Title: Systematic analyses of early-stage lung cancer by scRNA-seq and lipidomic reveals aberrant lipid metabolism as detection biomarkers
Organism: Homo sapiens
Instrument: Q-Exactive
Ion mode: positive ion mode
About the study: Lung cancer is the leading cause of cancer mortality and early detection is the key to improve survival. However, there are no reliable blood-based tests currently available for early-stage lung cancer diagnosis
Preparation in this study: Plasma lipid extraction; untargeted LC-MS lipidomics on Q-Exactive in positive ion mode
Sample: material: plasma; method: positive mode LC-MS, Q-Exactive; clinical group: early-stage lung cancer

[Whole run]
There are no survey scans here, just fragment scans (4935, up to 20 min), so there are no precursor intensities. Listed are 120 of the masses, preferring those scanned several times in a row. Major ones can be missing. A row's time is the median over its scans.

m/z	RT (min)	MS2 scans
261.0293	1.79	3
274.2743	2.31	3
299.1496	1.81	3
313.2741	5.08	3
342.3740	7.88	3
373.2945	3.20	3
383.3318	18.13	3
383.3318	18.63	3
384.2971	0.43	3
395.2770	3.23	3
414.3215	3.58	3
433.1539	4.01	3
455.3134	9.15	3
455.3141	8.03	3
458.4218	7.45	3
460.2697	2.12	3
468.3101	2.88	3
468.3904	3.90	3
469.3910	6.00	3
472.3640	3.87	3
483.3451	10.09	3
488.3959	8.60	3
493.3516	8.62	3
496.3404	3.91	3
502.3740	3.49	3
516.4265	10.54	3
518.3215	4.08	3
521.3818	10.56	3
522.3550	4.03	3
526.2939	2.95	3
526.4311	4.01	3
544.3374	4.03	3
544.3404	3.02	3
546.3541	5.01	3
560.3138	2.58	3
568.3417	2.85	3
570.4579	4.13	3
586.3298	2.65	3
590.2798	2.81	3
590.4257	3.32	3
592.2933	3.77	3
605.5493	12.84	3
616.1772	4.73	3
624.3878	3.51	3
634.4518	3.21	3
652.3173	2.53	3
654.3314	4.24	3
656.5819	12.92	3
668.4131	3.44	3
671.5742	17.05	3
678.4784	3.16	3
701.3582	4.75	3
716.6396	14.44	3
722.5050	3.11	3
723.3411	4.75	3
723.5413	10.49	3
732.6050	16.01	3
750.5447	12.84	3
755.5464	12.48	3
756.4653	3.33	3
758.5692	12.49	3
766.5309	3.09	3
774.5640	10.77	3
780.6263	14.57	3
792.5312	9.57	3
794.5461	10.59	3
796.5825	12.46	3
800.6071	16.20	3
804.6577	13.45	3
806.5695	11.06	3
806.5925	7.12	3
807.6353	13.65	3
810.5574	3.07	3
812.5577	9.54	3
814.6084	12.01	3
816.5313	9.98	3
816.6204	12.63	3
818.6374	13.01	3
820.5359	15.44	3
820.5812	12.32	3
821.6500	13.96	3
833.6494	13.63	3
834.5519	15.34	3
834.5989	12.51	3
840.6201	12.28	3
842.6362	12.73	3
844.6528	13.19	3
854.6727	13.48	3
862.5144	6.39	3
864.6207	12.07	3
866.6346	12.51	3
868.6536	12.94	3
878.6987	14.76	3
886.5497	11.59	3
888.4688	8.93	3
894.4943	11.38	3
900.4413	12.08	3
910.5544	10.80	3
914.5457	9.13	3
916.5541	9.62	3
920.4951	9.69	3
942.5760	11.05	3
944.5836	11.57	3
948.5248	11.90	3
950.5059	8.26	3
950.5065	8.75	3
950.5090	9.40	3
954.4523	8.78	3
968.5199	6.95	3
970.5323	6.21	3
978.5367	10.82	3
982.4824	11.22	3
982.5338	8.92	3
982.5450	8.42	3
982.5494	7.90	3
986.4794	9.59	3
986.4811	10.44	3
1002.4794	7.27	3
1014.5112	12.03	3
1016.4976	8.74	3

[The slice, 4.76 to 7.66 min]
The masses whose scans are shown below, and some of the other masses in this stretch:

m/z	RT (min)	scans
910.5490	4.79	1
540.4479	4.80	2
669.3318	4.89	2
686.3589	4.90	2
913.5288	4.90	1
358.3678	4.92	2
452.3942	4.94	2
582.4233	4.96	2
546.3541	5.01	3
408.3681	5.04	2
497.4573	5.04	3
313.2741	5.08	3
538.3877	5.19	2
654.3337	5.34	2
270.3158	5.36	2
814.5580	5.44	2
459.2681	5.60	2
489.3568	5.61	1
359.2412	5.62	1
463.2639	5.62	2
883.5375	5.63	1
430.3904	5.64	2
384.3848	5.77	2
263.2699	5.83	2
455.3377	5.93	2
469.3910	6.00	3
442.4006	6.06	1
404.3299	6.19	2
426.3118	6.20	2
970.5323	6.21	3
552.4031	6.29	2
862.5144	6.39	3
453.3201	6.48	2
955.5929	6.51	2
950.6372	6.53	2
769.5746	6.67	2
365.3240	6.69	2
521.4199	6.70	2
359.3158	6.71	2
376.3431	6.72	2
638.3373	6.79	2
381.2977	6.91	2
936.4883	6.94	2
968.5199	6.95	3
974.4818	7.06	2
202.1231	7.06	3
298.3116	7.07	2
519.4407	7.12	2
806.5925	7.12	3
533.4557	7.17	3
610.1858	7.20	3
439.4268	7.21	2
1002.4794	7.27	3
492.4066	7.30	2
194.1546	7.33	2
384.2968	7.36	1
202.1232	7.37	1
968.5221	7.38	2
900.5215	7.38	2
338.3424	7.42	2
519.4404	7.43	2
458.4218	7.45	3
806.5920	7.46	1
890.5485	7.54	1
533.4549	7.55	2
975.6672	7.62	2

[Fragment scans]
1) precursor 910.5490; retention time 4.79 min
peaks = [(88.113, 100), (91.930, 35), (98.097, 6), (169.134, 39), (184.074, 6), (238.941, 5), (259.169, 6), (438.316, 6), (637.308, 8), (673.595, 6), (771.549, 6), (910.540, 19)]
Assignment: Small ions: 98.097 C6H12N+, 88.113 C5H14N+.

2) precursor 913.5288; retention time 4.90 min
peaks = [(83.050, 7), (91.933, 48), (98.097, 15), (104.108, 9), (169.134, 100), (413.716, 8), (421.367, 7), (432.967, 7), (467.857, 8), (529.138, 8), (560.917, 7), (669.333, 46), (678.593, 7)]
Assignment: Small ions: 104.108 C5H14NO+, 98.097 C6H12N+.

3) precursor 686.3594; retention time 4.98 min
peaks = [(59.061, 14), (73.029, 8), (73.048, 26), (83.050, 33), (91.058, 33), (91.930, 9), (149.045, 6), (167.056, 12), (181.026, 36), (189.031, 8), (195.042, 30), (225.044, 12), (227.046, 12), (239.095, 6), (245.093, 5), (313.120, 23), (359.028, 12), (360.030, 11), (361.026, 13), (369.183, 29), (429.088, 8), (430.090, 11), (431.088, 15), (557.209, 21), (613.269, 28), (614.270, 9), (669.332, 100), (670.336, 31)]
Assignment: Best ion formula, uncertain: C34H58NO9P2+. This scan alone may not settle the call.
Peak assignments: 669.332 C34H55O9P2+ (NH3 lost); 613.269 C30H47O9P2+ (C4H11N lost); 557.209 C26H39O9P2+; 429.088 C18H23O8P2+; 369.183 C19H30O5P+; 313.120 C15H22O5P+; 245.093 C11H18O4P+; 227.046 C10H12O4P+; 225.044 C7H15O4P2+; 195.042 C6H12O5P+; 189.031 C7H10O4P+; 181.026 C5H10O5P+; 167.056 C5H11O6+; 149.045 C5H9O5+; 83.050 C5H7O+; 73.029 C3H5O2+

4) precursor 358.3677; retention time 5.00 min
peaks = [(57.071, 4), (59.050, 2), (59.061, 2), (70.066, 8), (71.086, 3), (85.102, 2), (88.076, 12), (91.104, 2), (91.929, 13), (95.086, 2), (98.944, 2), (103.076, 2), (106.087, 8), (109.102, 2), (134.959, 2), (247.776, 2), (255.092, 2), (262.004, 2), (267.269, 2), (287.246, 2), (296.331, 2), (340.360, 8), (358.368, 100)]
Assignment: Ion formula C22H48NO2+; adduct and structure open.
Peak assignments: 358.368 C22H48NO2+ (precursor); 340.360 C22H46NO+ (H2O lost); 296.331 C20H42N+ (C2H6O2 lost); 109.102 C8H13+; 106.087 C4H12NO2+; 103.076 C5H11O2+; 95.086 C7H11+; 88.076 C4H10NO+; 85.102 C6H13+; 71.086 C5H11+; 70.066 C4H8N+; 59.050 C3H7O+; 57.071 C4H9+

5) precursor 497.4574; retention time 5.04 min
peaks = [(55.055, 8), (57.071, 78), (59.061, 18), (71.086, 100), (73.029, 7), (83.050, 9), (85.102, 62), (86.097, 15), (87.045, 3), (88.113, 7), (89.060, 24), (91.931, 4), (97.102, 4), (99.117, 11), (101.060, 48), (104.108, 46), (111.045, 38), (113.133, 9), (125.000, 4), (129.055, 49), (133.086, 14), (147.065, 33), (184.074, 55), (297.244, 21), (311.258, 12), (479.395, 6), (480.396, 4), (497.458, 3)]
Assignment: Small ions: 113.133 C8H17+, 104.108 C5H14NO+, 99.117 C7H15+, 89.060 C4H9O2+, 88.113 C5H14N+, 86.097 C5H12N+, 85.102 C6H13+, 73.029 C3H5O2+, 71.086 C5H11+, 59.061 C2H7N2+, 57.071 C4H9+, 55.055 C4H7+.

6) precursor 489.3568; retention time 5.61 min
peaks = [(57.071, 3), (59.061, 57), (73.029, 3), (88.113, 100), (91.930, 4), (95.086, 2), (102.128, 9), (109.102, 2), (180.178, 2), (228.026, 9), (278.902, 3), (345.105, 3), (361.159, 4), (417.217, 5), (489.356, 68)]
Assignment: Best ion formula, uncertain: C28H50NaO5+. This ion alone may not settle the call. Much of the strong signal is not assigned to this ion.

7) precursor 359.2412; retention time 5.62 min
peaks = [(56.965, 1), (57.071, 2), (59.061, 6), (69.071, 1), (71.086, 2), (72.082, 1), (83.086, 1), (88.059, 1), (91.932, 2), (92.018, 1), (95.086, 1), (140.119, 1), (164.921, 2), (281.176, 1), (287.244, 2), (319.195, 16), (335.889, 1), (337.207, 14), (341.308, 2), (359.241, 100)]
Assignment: Ion formula C17H36NaO6+; adduct and structure open. This ion alone may not settle the call.

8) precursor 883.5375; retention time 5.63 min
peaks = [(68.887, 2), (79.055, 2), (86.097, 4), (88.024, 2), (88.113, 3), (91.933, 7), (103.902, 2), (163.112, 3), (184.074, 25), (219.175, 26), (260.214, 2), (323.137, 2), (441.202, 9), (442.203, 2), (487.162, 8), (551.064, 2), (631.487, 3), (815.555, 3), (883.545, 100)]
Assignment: Small ions: 88.113 C5H14N+, 86.097 C5H12N+, 79.055 C6H7+.

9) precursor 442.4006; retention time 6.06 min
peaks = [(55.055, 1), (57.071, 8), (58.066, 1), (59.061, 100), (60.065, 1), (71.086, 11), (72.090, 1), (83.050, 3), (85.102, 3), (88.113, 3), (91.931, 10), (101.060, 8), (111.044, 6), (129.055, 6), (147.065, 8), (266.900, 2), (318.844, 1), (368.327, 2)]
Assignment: Best ion formula, uncertain: C27H53O4+. What was isolated is the M+1 isotope of that ion.

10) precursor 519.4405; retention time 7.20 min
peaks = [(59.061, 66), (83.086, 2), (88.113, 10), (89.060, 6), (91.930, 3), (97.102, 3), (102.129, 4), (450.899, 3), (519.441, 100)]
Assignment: Ion formula C31H60NaO4+; adduct and structure open. This ion alone may not settle the call.

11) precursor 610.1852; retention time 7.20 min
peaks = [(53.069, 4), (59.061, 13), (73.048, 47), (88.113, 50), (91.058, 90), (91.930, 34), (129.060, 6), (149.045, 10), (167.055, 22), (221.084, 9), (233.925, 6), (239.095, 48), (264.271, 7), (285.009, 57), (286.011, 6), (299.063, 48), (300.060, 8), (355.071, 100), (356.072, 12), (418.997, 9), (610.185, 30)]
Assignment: Likely siloxane background ion.

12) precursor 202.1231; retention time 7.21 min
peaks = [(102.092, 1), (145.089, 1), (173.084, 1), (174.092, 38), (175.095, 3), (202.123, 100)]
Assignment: [M+H]+ of C13H15NO; best candidate, uncertain: 6-ethoxy-2,4-dimethylquinoline, CCOc1ccc2nc(C)cc(C)c2c1. Class: Quinolines and derivatives.
Peak assignments: 202.123 C13H16NO+ (precursor); 174.092 C11H12NO+ (C2H4 lost)
Ranked candidates for C13H15NO [M+H]+: 6-ethoxy-2,4-dimethylquinoline, CCOc1ccc2nc(C)cc(C)c2c1: 67%; not listed: 33%

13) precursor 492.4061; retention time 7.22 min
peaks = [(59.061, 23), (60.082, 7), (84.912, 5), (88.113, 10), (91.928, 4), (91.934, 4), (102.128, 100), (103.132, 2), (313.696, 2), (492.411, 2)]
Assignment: Best ion formula, uncertain: C30H54NO4+.
Peak assignments: 492.411 C30H54NO4+ (precursor); 102.128 C6H16N+; 88.113 C5H14N+; 60.082 C3H10N+

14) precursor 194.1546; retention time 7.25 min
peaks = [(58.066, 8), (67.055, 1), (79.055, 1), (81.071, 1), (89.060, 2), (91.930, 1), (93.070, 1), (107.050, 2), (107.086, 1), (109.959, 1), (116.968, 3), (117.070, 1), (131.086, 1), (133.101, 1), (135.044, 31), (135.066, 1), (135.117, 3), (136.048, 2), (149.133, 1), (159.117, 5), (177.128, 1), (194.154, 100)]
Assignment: C12H20NO+; most likely C12H19NO as [M+H]+. No structure assigned.

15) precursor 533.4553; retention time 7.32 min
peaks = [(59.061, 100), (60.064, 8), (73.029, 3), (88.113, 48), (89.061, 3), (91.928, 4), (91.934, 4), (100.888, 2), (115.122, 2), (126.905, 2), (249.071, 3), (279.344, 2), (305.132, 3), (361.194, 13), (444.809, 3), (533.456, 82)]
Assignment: Ion formula C32H62NaO4+; adduct and structure open. This ion alone may not settle the call. Much of the strong signal is not assigned to this ion.

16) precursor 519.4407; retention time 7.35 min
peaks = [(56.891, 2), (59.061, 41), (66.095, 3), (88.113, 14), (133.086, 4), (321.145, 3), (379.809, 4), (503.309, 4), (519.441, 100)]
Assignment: Best ion formula, uncertain: C31H60NaO4+. This ion alone may not settle the call.

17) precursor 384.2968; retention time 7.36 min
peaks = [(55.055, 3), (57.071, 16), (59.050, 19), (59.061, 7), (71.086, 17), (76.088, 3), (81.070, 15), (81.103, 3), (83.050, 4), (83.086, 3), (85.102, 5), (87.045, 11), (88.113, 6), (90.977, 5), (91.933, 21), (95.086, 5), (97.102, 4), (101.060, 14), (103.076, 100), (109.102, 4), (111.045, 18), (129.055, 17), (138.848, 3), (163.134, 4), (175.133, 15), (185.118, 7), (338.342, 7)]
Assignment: Best ion formula, uncertain: C18H42NO7+.
Peak assignments: 185.118 C10H17O3+; 175.133 C9H19O3+; 129.055 C6H9O3+; 111.045 C6H7O2+; 103.076 C5H11O2+; 101.060 C5H9O2+; 97.102 C7H13+; 95.086 C7H11+; 87.045 C4H7O2+; 85.102 C6H13+; 83.050 C5H7O+; 81.070 C6H9+; 71.086 C5H11+; 59.050 C3H7O+; 57.071 C4H9+
Ranked candidates for C18H38O7 [M+NH4]+: COCCOCC(COCCOC)(COCCOC)COC(C)(C)C: 4%; CCCCOCCOCCOCOCOCCOCCOCCCC (in silico): 4%; CCCCCOCCOCCOCCOCCOCCOCCOC: 4%; not listed: 88%

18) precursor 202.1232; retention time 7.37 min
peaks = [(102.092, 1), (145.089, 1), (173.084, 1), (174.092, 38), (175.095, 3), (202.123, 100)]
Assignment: [M+H]+ of C13H15NO; best candidate, uncertain: 6-ethoxy-2,4-dimethylquinoline, CCOc1ccc2nc(C)cc(C)c2c1.
Peak assignments: 202.123 C13H16NO+ (precursor); 174.092 C11H12NO+ (C2H4 lost)
Ranked candidates for C13H15NO [M+H]+: 6-ethoxy-2,4-dimethylquinoline, CCOc1ccc2nc(C)cc(C)c2c1: 67%; not listed: 33%

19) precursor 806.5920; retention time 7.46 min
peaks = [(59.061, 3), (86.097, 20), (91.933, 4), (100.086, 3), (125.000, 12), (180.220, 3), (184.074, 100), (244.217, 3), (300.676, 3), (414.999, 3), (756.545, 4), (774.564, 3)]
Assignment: Tentatively the lipid PC 35:1;O2 (C43H84NO10P, [M+H]+).
Peak assignments: 184.074 C5H15NO4P+; 125.000 C2H6O4P+; 86.097 C5H12N+

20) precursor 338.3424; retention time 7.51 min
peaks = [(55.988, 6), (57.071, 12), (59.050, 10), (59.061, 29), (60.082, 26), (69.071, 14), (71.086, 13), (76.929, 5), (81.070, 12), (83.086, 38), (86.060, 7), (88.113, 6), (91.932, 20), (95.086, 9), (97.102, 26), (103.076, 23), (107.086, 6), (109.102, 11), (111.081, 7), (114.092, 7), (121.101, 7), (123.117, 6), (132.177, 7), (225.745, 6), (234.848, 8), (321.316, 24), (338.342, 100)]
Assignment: C22H44NO+; most likely C22H43NO as [M+H]+. No structure assigned.
Peak assignments: 338.342 C22H44NO+ (precursor); 321.316 C22H41O+ (NH3 lost); 123.117 C9H15+; 121.101 C9H13+; 114.092 C6H12NO+; 111.081 C7H11O+; 109.102 C8H13+; 107.086 C8H11+; 97.102 C7H13+; 95.086 C7H11+; 88.113 C5H14N+; 86.060 C4H8NO+; 83.086 C6H11+; 81.070 C6H9+; 71.086 C5H11+; 69.071 C5H9+; 60.082 C3H10N+; 59.050 C3H7O+; 57.071 C4H9+

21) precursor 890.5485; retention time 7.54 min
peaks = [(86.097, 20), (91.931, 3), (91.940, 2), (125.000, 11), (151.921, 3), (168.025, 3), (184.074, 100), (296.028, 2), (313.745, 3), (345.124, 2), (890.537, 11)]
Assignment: Best ion formula, uncertain: C47H82NNaO11P+. This ion alone may not settle the call.
Peak assignments: 86.097 C5H12N+

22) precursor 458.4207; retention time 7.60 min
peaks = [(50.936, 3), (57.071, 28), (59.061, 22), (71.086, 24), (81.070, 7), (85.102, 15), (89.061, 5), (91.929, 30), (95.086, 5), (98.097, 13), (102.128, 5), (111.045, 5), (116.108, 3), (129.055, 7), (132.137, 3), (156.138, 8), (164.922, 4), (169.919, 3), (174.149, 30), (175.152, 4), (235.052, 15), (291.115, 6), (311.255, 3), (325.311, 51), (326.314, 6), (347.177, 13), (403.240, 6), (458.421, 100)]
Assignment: Best ion formula, uncertain: C27H56NO4+. This scan alone may not settle the call.
Peak assignments: 458.421 C27H56NO4+ (precursor); 325.311 C21H41O2+; 174.149 C9H20NO2+; 156.138 C9H18NO+; 129.055 C6H9O3+; 111.045 C6H7O2+; 95.086 C7H11+; 85.102 C6H13+; 81.070 C6H9+; 71.086 C5H11+; 57.071 C4H9+

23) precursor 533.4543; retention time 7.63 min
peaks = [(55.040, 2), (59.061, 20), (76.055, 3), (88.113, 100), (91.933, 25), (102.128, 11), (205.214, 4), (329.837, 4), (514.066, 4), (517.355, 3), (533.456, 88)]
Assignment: Ion formula C32H62NaO4+; adduct and structure open. This ion alone may not settle the call. Much of the strong signal is not assigned to this ion.

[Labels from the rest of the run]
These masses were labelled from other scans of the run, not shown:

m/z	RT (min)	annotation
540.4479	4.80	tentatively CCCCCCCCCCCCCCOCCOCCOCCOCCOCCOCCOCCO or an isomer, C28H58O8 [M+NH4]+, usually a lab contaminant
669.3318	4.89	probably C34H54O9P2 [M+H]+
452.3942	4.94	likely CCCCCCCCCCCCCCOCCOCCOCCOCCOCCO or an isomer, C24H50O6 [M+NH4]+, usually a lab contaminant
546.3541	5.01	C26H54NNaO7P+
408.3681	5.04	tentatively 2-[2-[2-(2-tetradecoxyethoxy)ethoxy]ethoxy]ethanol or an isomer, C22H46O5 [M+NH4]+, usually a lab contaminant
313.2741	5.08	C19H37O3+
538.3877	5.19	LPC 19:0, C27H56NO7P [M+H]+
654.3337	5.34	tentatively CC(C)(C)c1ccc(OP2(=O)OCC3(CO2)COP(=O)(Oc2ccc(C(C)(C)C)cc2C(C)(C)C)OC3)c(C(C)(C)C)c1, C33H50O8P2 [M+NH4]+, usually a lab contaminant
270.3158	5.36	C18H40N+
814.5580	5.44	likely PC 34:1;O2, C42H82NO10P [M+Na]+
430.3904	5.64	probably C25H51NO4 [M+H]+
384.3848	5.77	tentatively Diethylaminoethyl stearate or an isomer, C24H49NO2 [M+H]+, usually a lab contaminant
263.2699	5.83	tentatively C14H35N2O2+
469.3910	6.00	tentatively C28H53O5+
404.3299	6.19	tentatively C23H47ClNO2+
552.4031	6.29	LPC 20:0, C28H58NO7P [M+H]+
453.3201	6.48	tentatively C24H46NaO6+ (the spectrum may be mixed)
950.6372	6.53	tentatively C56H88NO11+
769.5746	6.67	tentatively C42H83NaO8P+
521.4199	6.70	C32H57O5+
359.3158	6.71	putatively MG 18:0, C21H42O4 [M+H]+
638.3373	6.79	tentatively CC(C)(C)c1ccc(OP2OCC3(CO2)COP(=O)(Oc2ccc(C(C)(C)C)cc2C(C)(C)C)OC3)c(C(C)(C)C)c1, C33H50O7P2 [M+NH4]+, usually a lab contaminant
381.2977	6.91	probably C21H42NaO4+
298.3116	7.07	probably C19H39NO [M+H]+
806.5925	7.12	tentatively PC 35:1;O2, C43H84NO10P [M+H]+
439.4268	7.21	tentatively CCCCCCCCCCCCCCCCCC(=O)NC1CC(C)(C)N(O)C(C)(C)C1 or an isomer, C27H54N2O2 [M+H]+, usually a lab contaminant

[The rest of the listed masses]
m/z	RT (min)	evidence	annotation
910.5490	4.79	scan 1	unassigned
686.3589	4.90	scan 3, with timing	probably [M+NH4]+ of the molecule that gives 669.3318 (C34H54O9P2)
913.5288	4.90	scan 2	unassigned
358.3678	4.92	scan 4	C22H48NO2+
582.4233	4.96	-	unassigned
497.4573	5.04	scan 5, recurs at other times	unassigned (perhaps background, or a peak's tail)
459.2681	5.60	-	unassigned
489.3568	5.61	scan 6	tentatively C28H50NaO5+ (the spectrum may be mixed)
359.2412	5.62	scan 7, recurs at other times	probably C17H36NaO6+ (perhaps background, or a peak's tail)
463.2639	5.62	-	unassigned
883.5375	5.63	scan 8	unassigned
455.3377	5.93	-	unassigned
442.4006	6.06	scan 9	perhaps an isotope peak of C27H53O4+
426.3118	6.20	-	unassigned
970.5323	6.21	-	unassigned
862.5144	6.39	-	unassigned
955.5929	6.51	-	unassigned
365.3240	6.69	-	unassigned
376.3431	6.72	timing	probably [M+NH4]+ of the molecule that gives 359.3158 (putatively MG 18:0)
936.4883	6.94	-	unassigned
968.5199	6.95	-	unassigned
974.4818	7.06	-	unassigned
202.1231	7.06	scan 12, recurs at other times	tentatively 6-ethoxy-2,4-dimethylquinoline, C13H15NO [M+H]+ (perhaps background, or a peak's tail)
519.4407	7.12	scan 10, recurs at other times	probably C31H60NaO4+ (perhaps background, or a peak's tail)
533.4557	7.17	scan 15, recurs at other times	probably C32H62NaO4+ (the spectrum may be mixed) (perhaps background, or a peak's tail)
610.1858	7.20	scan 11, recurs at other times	probably a siloxane background ion (perhaps background, or a peak's tail)
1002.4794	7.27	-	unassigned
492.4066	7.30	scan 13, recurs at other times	tentatively C30H54NO4+ (perhaps background, or a peak's tail)
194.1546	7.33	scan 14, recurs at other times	probably C12H19NO [M+H]+ (perhaps background, or a peak's tail)
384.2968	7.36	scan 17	tentatively C18H42NO7+
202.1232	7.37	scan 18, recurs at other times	tentatively 6-ethoxy-2,4-dimethylquinoline, C13H15NO [M+H]+ (perhaps background, or a peak's tail)
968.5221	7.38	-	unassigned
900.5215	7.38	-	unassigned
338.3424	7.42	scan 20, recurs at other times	probably C22H43NO [M+H]+ (perhaps background, or a peak's tail)
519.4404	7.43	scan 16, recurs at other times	tentatively C31H60NaO4+ (perhaps background, or a peak's tail)
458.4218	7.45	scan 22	tentatively C27H56NO4+
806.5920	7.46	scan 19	tentatively PC 35:1;O2, C43H84NO10P [M+H]+
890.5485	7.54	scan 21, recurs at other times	tentatively C47H82NNaO11P+ (perhaps background, or a peak's tail)
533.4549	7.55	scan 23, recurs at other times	probably C32H62NaO4+ (the spectrum may be mixed) (perhaps background, or a peak's tail)
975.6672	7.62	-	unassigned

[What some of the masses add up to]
- At 4.89 min, 2 masses probably come from one molecule, C34H54O9P2: 669.3318 [M+H]+ and 686.3589 [M+NH4]+.
- At 6.71 min, 2 masses probably come from one molecule, putatively MG 18:0 (C21H42O4): 359.3158 [M+H]+ and 376.3431 [M+NH4]+.